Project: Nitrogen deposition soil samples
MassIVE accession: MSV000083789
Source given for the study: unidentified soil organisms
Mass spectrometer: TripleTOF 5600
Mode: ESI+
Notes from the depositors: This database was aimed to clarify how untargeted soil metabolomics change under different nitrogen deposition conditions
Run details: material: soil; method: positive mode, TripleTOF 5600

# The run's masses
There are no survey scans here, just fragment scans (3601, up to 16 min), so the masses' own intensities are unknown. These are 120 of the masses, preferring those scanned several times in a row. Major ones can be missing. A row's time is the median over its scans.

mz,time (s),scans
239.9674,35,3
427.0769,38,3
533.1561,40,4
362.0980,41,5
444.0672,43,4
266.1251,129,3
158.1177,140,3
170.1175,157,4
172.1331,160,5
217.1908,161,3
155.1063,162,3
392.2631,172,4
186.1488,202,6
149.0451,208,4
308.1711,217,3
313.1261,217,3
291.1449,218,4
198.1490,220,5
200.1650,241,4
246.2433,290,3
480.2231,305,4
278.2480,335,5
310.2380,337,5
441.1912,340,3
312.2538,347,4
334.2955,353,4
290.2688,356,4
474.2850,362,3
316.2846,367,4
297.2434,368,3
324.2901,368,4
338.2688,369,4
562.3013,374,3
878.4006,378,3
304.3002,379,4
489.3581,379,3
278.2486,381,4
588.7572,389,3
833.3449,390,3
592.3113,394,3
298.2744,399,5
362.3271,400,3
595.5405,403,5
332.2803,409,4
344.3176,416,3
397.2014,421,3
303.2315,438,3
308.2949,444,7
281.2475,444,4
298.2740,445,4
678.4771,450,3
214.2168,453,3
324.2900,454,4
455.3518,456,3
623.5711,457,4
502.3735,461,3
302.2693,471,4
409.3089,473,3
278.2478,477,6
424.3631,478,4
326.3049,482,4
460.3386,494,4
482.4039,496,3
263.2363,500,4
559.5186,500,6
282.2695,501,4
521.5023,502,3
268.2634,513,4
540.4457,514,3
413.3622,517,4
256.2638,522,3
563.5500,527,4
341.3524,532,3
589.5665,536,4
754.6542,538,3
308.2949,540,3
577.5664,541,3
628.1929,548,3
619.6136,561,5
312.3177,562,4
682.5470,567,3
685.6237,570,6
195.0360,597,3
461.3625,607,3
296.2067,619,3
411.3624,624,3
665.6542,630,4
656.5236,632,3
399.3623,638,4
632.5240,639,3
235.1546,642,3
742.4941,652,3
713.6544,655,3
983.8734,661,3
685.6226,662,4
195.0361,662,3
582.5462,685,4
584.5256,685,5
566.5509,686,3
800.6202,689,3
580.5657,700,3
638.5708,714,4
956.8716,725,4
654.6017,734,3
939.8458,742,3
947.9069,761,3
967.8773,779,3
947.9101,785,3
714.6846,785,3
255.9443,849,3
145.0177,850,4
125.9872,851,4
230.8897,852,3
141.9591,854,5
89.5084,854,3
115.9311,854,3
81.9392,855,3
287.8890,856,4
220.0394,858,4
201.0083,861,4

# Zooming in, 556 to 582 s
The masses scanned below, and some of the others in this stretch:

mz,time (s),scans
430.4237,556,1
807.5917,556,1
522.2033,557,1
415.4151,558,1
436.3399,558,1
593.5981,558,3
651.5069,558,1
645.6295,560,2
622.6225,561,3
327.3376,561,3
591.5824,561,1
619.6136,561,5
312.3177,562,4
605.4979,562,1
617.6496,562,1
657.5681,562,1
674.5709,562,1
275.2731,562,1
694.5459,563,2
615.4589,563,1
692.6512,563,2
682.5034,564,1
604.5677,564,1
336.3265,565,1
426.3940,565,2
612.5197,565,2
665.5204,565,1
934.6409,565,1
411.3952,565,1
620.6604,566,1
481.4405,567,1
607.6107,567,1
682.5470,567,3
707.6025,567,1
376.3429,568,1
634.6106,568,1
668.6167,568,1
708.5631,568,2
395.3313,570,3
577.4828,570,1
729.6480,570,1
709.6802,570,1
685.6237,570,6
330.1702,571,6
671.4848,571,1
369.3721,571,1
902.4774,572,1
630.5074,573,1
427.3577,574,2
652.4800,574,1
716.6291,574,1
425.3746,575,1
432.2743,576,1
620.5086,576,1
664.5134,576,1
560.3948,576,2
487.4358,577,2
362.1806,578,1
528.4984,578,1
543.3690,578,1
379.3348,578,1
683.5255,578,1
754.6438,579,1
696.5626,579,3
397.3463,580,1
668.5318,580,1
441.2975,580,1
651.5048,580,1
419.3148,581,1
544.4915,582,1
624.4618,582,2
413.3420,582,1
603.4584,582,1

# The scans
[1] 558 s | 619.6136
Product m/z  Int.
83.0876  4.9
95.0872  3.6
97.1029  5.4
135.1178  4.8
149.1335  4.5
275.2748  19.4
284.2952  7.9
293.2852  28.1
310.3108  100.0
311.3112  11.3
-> Composition C40H79N2O2+; not identified further. Confidence 0.93.
Assigned peaks: 97.1029: C7H13+ | 135.1178: C10H15+ | 149.1335: C11H17+ | 275.2748: C20H35+ | 284.2952: C18H38NO+ | 293.2852: C20H37O+ | 310.3108: C20H40NO+

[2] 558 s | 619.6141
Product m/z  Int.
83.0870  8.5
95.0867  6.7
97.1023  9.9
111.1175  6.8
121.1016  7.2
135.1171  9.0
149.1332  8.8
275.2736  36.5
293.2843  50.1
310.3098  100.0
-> Composition C40H79N2O2+; not identified further. Confidence 0.93.
Assigned peaks: 83.0870: C6H11+ | 95.0867: C7H11+ | 97.1023: C7H13+ | 111.1175: C8H15+ | 121.1016: C9H13+ | 135.1171: C10H15+ | 149.1332: C11H17+ | 275.2736: C20H35+ | 293.2843: C20H37O+ | 310.3098: C20H40NO+

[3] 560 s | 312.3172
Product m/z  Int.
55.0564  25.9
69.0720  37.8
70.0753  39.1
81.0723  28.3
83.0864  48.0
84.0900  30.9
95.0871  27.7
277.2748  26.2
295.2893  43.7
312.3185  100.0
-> Mass differences fit NH3 to 295.2893. By mass alone: 95.0871 C7H11+, 83.0864 C6H11+.

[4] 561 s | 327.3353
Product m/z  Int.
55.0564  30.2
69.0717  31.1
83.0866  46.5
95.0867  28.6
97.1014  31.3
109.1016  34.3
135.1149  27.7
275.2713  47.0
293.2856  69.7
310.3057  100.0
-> By mass alone: 109.1016 C8H13+, 97.1014 C7H13+, 95.0867 C7H11+, 83.0866 C6H11+.

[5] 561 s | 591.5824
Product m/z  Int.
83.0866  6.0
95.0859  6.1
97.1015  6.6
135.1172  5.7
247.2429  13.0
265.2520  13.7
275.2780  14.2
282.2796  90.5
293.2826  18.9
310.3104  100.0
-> Tentative composition C38H75N2O2+. Confidence 0.68.
Assigned peaks: 83.0866: C6H11+ | 95.0859: C7H11+ | 97.1015: C7H13+ | 135.1172: C10H15+ | 247.2429: C18H31+ | 265.2520: C18H33O+ | 282.2796: C18H36NO+ | 293.2826: C20H37O+ | 310.3104: C20H40NO+

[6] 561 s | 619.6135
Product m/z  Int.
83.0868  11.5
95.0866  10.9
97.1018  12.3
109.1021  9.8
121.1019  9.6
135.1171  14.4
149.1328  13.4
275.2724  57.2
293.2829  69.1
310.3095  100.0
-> Composition C40H79N2O2+; not identified further. Confidence 0.93.
Assigned peaks: 83.0868: C6H11+ | 95.0866: C7H11+ | 97.1018: C7H13+ | 109.1021: C8H13+ | 121.1019: C9H13+ | 135.1171: C10H15+ | 149.1328: C11H17+ | 293.2829: C20H37O+ | 310.3095: C20H40NO+

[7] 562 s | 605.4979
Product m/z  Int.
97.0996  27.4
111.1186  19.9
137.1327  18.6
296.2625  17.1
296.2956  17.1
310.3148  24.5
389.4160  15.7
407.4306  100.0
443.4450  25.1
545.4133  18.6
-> Composition C34H69O8+; not identified further.

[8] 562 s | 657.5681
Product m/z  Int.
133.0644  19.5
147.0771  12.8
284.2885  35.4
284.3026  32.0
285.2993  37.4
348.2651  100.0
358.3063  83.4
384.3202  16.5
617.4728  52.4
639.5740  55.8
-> Composition C40H78KN2O2+; not identified further. Another ion of the same compound would help confirm this. Some main peaks are unassigned, so the spectrum may be mixed.

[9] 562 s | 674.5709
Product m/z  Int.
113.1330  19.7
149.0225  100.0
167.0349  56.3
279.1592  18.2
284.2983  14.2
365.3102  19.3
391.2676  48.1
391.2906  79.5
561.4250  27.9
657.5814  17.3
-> By mass alone: 113.1330 C8H17+.

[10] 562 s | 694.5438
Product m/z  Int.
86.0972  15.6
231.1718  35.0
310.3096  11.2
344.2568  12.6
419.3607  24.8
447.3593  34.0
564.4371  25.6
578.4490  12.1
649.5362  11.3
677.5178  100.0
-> Mass differences fit NH3 to 677.5178. By mass alone: 86.0972 C5H12N+.

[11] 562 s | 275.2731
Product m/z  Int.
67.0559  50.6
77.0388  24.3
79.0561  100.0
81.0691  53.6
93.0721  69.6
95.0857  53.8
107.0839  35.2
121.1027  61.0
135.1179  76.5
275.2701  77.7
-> By mass alone: 135.1179 C10H15+, 121.1027 C9H13+, 77.0388 C6H5+, 67.0559 C5H7+.

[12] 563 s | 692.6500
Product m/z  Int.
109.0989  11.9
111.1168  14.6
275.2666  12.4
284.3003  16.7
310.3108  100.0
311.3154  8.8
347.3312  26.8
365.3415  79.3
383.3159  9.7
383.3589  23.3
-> Tentative composition C44H86NO4+. Another ion of the same compound would help confirm this. Confidence 0.61.
Assigned peaks: 111.1168: C8H15+ | 310.3108: C20H40NO+ | 347.3312: C24H43O+ | 365.3415: C24H45O2+ | 383.3159: C23H43O4+

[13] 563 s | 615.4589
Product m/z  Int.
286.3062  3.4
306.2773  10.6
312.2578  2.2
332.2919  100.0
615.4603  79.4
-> Tentative composition C36H64NaO6+. Another ion of the same compound would help confirm this. Confidence 0.81.

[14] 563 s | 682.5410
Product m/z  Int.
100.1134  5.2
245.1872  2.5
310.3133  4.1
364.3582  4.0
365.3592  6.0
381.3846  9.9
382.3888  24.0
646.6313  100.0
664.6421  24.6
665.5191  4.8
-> Tentative composition C37H72N5O6+. Another ion of the same compound would help confirm this. Some main peaks are unassigned, so the spectrum may be mixed.

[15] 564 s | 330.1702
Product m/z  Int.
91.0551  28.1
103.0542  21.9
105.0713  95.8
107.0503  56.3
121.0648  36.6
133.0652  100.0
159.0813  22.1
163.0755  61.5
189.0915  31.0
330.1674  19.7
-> Tentative: 2,2`-{Methylenebis[(4,1-phenylene)oxymethylene]}bis(oxirane) (C19H20O4, [M+NH4]+), c1cc(OCC2CO2)ccc1Cc1ccc(OCC2CO2)cc1, or a close isomer.
Assigned peaks: 91.0551: C7H7+ | 103.0542: C8H7+ | 107.0503: C7H7O+ | 121.0648: C8H9O+ | 133.0652: C9H9O+ (C10H15NO3 lost) | 159.0813: C11H11O+ (C8H13NO3 lost) | 163.0755: C10H11O2+ (C9H13NO2 lost) | 189.0915: C12H13O2+ (C7H11NO2 lost) | 330.1674: C19H24NO4+ (precursor)

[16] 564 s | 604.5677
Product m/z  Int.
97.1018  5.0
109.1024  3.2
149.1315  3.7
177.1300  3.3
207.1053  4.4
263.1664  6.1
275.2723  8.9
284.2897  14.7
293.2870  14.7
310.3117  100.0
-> Ranked ion formulas (unconfirmed): C39H74NO3+ 0.78. Assuming C39H74NO3+: fragment formulas: 310.3117 C20H40NO+, 293.2870 C20H37O+, 275.2723 C20H35+, 263.1664 C16H23O3+, 97.1018 C7H13+.

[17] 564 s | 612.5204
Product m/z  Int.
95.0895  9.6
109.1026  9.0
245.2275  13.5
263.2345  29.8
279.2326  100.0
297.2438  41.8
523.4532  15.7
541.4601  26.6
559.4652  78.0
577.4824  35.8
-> Ion C36H70NO6+, likely [M+NH4]+ of C36H66O6; structure open. Confidence 0.90.
Assigned peaks: 109.1026: C8H13+ | 245.2275: C18H29+ | 279.2326: C18H31O2+ | 297.2438: C18H33O3+ | 523.4532: C36H59O2+ | 541.4601: C36H61O3+ | 577.4824: C36H65O5+ (H2O + NH3 lost)

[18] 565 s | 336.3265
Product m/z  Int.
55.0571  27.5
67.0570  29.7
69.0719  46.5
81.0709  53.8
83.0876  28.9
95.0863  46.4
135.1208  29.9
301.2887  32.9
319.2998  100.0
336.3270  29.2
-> Composition C22H42NO+; not identified further. Confidence 0.99.
Assigned peaks: 81.0709: C6H9+ | 95.0863: C7H11+ | 301.2887: C22H37+ (H2O + NH3 lost) | 319.2998: C22H39O+ (NH3 lost) | 336.3270: C22H42NO+ (precursor)

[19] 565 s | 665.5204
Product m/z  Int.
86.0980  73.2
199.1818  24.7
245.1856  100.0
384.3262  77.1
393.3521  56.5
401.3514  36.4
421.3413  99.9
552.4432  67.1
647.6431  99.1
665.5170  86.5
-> Ion C37H69N4O6+, likely [M+H]+ of C37H68N4O6; structure open. Confidence 0.91.
Assigned peaks: 86.0980: C5H12N+ | 199.1818: C11H23N2O+ | 245.1856: C12H25N2O3+ | 393.3521: C24H45N2O2+ | 665.5170: C37H69N4O6+ (precursor)

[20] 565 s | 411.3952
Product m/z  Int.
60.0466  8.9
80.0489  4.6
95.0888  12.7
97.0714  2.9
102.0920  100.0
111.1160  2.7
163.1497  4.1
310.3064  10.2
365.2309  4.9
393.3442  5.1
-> Tentative composition C25H51N2O2+. This scan alone may not settle the call. Confidence 0.89.
Assigned peaks: 80.0489: C5H6N+ | 102.0920: C5H12NO+ | 163.1497: C12H19+

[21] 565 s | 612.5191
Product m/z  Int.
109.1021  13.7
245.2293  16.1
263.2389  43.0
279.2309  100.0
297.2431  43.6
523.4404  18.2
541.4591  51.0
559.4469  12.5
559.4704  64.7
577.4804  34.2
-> Ion C36H70NO6+, likely [M+NH4]+ of C36H66O6; structure open. Confidence 0.89.
Assigned peaks: 109.1021: C8H13+ | 245.2293: C18H29+ | 263.2389: C18H31O+ | 279.2309: C18H31O2+ | 297.2431: C18H33O3+ | 541.4591: C36H61O3+ | 559.4704: C36H63O4+ (2 H2O + NH3 lost) | 577.4804: C36H65O5+ (H2O + NH3 lost)

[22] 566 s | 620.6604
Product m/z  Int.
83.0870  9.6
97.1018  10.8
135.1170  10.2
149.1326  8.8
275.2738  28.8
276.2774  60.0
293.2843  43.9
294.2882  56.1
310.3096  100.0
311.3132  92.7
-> By mass alone: 97.1018 C7H13+, 83.0870 C6H11+.

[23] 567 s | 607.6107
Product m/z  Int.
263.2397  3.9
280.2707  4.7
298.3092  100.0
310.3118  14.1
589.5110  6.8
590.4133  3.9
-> Ranked ion formulas (unconfirmed): C39H79N2O2+ 0.15.

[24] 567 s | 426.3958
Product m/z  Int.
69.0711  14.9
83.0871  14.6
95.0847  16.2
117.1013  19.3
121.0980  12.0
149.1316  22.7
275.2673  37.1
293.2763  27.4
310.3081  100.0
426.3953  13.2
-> By mass alone: 117.1013 C5H13N2O+, 83.0871 C6H11+, 69.0711 C5H9+.

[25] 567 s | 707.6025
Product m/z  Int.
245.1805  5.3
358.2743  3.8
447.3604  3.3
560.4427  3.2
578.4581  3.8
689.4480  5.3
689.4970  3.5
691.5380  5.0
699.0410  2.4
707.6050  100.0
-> Tentative composition C44H80N2NaO3+. Another ion of the same compound would help confirm this.

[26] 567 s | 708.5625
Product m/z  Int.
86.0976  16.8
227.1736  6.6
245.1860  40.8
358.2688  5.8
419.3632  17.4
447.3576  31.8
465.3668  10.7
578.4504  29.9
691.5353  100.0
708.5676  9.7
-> Mass differences fit NH3 to 691.5353. By mass alone: 86.0976 C5H12N+. Ranked ion formulas (unconfirmed): C44H74N3O4+ 0.12.

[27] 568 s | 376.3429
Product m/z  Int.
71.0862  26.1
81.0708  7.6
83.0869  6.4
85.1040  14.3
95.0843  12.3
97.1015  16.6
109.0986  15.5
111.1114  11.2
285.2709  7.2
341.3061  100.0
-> Lipid MG 18:0 (C21H42O4, [M+NH4]+); chains and positions are not fixed. Confidence 0.91.
Assigned peaks: 71.0862: C5H11+ | 81.0708: C6H9+ | 83.0869: C6H11+ | 95.0843: C7H11+ | 97.1015: C7H13+ | 341.3061: C21H41O3+ (H2O + NH3 lost)

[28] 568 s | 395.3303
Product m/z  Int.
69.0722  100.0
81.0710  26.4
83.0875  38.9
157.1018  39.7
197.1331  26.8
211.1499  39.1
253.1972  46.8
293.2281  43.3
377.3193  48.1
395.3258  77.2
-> Ion C28H43O+, likely [M+H]+ of C28H42O; structure open. Confidence 0.73. Class: Steroids and steroid derivatives.
Ranked candidates: 34% CC(C)C(C)C=CC(C)C1CC=C2C3=C(CCC21C)C1(C)CCC(O)CC1=CC3 as [M+H]+ | 14% Cerevisterol, CC(C)C(C)C=CC(C)C1CCC2C3=CC(O)C4(O)CC(O)CCC4(C)C3CCC21C as [M+H-2H2O]+ | 52% other
Assigned peaks: 81.0710: C6H9+ | 157.1018: C12H13+ | 197.1331: C15H17+ (C13H26O lost) | 211.1499: C16H19+ (C12H24O lost) | 253.1972: C19H25+ (C9H18O lost) | 293.2281: C22H29+ (C6H14O lost) | 377.3193: C28H41+ (H2O lost)

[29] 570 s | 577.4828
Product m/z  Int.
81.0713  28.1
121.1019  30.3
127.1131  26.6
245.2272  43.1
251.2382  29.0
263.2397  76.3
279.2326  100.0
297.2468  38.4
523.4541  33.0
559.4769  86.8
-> Appears at about the same time as scan 17, and the two masses fit one molecule, C36H66O6, as [M+NH4]+ there and [M+H-H2O]+ here. So this ion is probably C36H65O5+.
Assigned peaks: 81.0713: C6H9+ | 121.1019: C9H13+ | 127.1131: C8H15O+ | 245.2272: C18H29+ | 251.2382: C17H31O+ | 263.2397: C18H31O+ | 279.2326: C18H31O2+ | 523.4541: C36H59O2+ (3 H2O lost) | 559.4769: C36H63O4+ (H2O lost)

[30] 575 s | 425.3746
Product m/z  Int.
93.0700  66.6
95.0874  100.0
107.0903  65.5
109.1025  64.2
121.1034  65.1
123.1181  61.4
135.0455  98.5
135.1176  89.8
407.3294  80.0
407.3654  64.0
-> Tentative composition C30H49O+.

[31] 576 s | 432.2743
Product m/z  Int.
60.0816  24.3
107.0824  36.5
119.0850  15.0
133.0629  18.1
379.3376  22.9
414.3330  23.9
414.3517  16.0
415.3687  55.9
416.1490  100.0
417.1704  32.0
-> Composition C25H38NO5+; not identified further. Another ion of the same compound would help confirm this.

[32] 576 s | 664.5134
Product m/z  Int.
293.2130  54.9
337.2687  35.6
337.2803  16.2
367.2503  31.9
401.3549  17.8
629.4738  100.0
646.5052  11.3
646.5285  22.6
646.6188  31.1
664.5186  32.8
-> Tentative composition C39H70NO7+. Another ion of the same compound would help confirm this. Confidence 0.64.
Assigned peaks: 293.2130: C18H29O3+ | 367.2503: C21H35O5+ | 629.4738: C39H65O6+ (H2O + NH3 lost) | 646.5052: C39H68NO6+ (H2O lost) | 664.5186: C39H70NO7+ (precursor)

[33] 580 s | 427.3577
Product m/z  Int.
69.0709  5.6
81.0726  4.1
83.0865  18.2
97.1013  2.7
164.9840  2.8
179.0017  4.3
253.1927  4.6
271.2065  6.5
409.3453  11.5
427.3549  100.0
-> Ion C29H47O2+, likely [M+H]+ of C29H46O2; structure open. Confidence 0.87. Class: Steroids and steroid derivatives.
Ranked candidates for C29H46O2 [M+H]+: 16% 7-Oxostigmasterol, CCC(C=CC(C)C1CCC2C3C(=O)C=C4CC(O)CCC4(C)C3CCC12C)C(C)C | 13% 6-Hydroxystigmasta-4,22-dien-3-one, CCC(C=CC(C)C1CCC2C3CC(O)C4=CC(=O)CCC4(C)C3CCC12C)C(C)C | 10% CCC(C=CC(C)C1CCC2C3CC(=O)C4CC5OC5CC4(C)C3CCC12C)C(C)C | 61% other
Assigned peaks: 69.0709: C5H9+ | 83.0865: C6H11+ | 97.1013: C7H13+ | 271.2065: C19H27O+ (C10H20O lost) | 409.3453: C29H45O+ (H2O lost) | 427.3549: C29H47O2+ (precursor)

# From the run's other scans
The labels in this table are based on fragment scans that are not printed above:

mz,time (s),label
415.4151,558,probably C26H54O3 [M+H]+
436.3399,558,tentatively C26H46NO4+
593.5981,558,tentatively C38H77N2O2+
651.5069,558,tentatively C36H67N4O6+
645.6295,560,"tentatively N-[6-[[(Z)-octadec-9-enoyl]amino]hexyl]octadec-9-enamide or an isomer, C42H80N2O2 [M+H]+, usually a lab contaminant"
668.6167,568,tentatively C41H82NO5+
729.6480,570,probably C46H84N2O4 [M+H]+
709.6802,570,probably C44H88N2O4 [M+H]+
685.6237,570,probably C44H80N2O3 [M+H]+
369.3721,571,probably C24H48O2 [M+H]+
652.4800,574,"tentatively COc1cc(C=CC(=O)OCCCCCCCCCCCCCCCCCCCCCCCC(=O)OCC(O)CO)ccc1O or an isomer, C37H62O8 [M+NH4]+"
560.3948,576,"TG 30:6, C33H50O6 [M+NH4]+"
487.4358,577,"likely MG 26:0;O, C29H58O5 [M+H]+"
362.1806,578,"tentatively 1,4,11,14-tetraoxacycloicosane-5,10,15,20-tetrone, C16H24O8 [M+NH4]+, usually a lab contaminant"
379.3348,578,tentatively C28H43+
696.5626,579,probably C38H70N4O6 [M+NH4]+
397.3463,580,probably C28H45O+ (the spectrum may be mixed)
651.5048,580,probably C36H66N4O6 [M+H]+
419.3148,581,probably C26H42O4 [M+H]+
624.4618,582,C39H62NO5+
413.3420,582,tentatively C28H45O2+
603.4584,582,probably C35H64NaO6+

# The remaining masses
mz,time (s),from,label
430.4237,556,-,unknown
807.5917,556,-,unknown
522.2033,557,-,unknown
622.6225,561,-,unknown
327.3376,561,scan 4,unknown
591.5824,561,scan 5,tentatively C38H75N2O2+
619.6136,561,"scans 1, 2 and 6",C40H79N2O2+
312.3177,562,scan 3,unknown
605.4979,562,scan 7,probably C34H69O8+
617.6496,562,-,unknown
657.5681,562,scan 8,probably C40H78KN2O2+ (the spectrum may be mixed)
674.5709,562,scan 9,unknown
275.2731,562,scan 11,unknown
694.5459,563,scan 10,unknown
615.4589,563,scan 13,tentatively C36H64NaO6+
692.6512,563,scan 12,tentatively C44H86NO4+
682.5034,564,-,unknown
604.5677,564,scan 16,unknown
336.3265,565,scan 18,C22H42NO+
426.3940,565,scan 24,unknown
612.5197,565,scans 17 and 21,probably C36H66O6 [M+NH4]+
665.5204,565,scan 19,probably C37H68N4O6 [M+H]+
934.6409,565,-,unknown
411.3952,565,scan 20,tentatively C25H51N2O2+
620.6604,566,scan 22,unknown
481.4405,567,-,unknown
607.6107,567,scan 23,unknown
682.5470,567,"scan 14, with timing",probably [M+NH4]+ of the molecule that gives 665.5204 (C37H68N4O6)
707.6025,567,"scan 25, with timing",probably [M+Na]+ of the molecule that gives 685.6237 (C44H80N2O3)
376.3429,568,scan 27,"MG 18:0, C21H42O4 [M+NH4]+"
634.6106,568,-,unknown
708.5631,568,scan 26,unknown
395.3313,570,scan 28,probably C28H42O [M+H]+
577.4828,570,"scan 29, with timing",probably [M+H-H2O]+ of the molecule that gives 612.5197 (C36H66O6)
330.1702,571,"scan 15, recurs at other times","tentatively 2,2`-{Methylenebis[(4,1-phenylene)oxymethylene]}bis(oxirane) or an isomer, C19H20O4 [M+NH4]+, usually a lab contaminant (perhaps background, or a peak's tail)"
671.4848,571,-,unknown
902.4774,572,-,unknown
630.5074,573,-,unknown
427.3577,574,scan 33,probably C29H46O2 [M+H]+
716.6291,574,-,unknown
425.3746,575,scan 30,tentatively C30H49O+
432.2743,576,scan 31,probably C25H38NO5+
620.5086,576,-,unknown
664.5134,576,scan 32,tentatively C39H70NO7+
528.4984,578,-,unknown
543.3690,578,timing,probably [M+H]+ of the molecule that gives 560.3948 (TG 30:6)
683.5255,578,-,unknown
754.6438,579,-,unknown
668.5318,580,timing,probably [M+NH4]+ of the molecule that gives 651.5048 (C36H66N4O6)
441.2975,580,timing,probably [M+Na]+ of the molecule that gives 419.3148 (C26H42O4)
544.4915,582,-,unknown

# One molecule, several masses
- At 565 s, 2 masses probably come from one molecule, C36H66O6: 612.5197 [M+NH4]+ and 577.4828 [M+H-H2O]+.
- At 565 s, 2 masses probably come from one molecule, C37H68N4O6: 665.5204 [M+H]+ and 682.5470 [M+NH4]+.
- At 570 s, 2 masses probably come from one molecule, C44H80N2O3: 685.6237 [M+H]+ and 707.6025 [M+Na]+.
- At 576 s, 2 masses probably come from one molecule, TG 30:6 (C33H50O6): 560.3948 [M+NH4]+ and 543.3690 [M+H]+.
- At 580 s, 2 masses probably come from one molecule, C36H66N4O6: 651.5048 [M+H]+ and 668.5318 [M+NH4]+.
- At 581 s, 2 masses probably come from one molecule, C26H42O4: 419.3148 [M+H]+ and 441.2975 [M+Na]+.